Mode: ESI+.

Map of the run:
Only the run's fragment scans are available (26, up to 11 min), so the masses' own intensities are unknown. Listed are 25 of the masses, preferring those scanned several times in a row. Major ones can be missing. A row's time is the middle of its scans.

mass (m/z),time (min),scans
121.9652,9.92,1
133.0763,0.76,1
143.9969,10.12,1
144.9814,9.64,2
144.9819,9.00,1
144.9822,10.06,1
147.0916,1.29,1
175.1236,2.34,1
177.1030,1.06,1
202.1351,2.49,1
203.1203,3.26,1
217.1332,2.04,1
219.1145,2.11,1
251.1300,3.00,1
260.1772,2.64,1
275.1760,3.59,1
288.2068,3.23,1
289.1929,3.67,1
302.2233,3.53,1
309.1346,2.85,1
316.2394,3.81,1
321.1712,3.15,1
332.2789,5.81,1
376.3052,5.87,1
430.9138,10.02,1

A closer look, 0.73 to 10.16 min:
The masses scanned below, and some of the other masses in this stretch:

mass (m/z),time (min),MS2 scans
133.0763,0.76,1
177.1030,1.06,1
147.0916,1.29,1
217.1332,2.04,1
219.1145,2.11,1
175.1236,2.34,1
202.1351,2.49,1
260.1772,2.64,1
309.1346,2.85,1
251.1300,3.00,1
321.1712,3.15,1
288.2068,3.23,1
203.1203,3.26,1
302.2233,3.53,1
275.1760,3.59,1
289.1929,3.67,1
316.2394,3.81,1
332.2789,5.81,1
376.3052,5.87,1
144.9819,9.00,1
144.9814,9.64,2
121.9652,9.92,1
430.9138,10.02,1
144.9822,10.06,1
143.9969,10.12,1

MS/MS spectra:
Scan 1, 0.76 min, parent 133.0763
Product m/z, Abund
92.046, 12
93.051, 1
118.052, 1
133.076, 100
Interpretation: The ion is C8H9N2+.

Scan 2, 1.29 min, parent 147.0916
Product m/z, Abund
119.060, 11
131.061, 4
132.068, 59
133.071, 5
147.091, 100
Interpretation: [M+H]+ of C9H10N2; best candidate, uncertain: 2-Ethylbenzimidazole, CCc1nc2ccccc2[nH]1.
Structure candidates for C9H10N2 [M+H]+, most likely first:
2-Ethylbenzimidazole, CCc1nc2ccccc2[nH]1, p=64%
not listed, p=36%
Peaks:
147.091 = C9H11N2+ (precursor)
131.061 = C8H7N2+ loss of CH4
119.060 = C7H7N2+ loss of C2H4

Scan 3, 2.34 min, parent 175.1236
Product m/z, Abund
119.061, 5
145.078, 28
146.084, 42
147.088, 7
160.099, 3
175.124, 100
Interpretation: Likely formula C11H14N2 ([M+H]+, ion C11H15N2+).
Structure candidates, most likely first:
6-methyl-2-propyl-1H-benzimidazole, CCCc1nc2ccc(C)cc2[nH]1 as [M+H]+, p=18%
1-ethyl-2,3-dimethylbenzimidazol-3-ium, CCn1c(C)[n+](C)c2ccccc21 as [M]+, p=3%
not listed, p=79%
Peaks:
175.124 = C11H15N2+ (precursor)
119.061 = C7H7N2+ loss of C4H8

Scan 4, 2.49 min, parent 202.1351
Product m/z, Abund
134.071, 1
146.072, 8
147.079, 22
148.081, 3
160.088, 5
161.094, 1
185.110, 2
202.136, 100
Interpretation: Likely formula C12H15N3 ([M+H]+, ion C12H16N3+). A better scan would help confirm this.
Structure candidates for C12H15N3 [M+H]+, most likely first:
7,8,9,10-tetrahydro-6H-azepino[1,2-a]benzimidazol-4-amine, Nc1cccc2c1nc1n2CCCCC1, p=21%
7,8,9,10-tetrahydro-6H-azepino[1,2-a]benzimidazol-3-amine, Nc1ccc2c(c1)nc1n2CCCCC1, p=20%
not listed, p=59%
Peaks:
202.136 = C12H16N3+ (precursor)
160.088 = C9H10N3+ loss of C3H6
146.072 = C8H8N3+ loss of C4H8
134.071 = C7H8N3+ loss of C5H8

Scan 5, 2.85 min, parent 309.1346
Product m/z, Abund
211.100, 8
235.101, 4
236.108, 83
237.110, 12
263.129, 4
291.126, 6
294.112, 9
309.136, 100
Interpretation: Formula candidates: C17H17N4O2+, score 0.11.

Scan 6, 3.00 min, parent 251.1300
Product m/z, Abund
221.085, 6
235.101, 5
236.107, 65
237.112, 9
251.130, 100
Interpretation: Likely formula C15H14N4 ([M+H]+, ion C15H15N4+).

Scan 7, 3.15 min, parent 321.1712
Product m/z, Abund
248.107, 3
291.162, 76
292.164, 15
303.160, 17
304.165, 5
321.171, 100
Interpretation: Likely metal adduct ion.

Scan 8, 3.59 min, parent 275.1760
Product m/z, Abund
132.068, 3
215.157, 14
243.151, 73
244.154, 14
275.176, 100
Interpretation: Likely formula C16H22N2O2 ([M+H]+, ion C16H23N2O2+). A better scan would help confirm this.
Structure candidates for C16H22N2O2 [M+H]+, most likely first:
COC(=O)CCCCCCCc1nc2ccccc2[nH]1 (in silico), p=20%
not listed, p=80%
Peaks:
275.176 = C16H23N2O2+ (precursor)
243.151 = C15H19N2O+ loss of CH4O

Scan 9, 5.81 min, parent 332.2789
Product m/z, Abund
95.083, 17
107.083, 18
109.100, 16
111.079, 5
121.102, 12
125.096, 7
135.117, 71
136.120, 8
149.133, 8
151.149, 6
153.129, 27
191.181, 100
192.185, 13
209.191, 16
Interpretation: Likely formula C18H34O4 ([M+NH4]+, ion C18H38NO4+). Much of the strong signal is not assigned to this ion.

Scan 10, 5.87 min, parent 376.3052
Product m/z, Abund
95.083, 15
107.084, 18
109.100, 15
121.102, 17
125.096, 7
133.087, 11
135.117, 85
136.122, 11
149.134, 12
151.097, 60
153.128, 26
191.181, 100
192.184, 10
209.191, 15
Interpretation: Best ion formula, uncertain: C20H42NO5+.
Peaks:
191.181 = C14H23+
153.128 = C10H17O+
151.097 = C6H15O4+
135.117 = C10H15+
125.096 = C8H13O+
121.102 = C9H13+
109.100 = C8H13+
107.084 = C8H11+

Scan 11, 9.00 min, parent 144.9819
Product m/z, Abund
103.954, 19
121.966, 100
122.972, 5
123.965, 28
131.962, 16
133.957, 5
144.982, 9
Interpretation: Likely inorganic or metal-containing ion.

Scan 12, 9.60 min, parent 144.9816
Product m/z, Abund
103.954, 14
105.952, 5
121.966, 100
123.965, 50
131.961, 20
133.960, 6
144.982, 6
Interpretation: Likely inorganic or metal-containing ion. A better scan would help confirm this.

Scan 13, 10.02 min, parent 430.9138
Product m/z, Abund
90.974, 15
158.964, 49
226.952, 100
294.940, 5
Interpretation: Likely salt cluster ion.

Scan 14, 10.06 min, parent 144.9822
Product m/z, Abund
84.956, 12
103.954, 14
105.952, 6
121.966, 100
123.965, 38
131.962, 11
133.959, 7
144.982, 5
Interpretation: Likely inorganic or metal-containing ion.

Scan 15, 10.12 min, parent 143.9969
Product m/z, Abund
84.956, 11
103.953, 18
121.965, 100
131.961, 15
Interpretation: Likely inorganic or metal-containing ion.

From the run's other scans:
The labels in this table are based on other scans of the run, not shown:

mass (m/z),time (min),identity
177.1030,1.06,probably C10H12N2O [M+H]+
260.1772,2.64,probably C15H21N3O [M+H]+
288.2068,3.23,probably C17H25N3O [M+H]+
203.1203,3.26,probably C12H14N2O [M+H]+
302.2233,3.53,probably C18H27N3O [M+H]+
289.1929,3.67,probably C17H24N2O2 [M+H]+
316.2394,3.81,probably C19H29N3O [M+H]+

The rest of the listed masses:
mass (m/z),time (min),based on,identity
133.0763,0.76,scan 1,probably C8H9N2+
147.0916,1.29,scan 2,"tentatively 2-Ethylbenzimidazole, C9H10N2 [M+H]+"
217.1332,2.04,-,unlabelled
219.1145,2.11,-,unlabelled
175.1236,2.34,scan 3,probably C11H14N2 [M+H]+
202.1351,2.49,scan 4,probably C12H15N3 [M+H]+
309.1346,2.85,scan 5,unlabelled
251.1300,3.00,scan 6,probably C15H14N4 [M+H]+
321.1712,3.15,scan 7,probably a metal adduct ion
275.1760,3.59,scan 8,probably C16H22N2O2 [M+H]+
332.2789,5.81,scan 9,probably C18H34O4 [M+NH4]+ (the spectrum may be mixed)
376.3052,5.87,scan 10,tentatively C20H42NO5+
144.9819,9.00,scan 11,probably an inorganic or metal-containing ion
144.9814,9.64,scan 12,probably an inorganic or metal-containing ion
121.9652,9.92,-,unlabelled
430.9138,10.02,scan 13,probably a salt cluster ion
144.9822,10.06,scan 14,probably an inorganic or metal-containing ion
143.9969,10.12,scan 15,probably an inorganic or metal-containing ion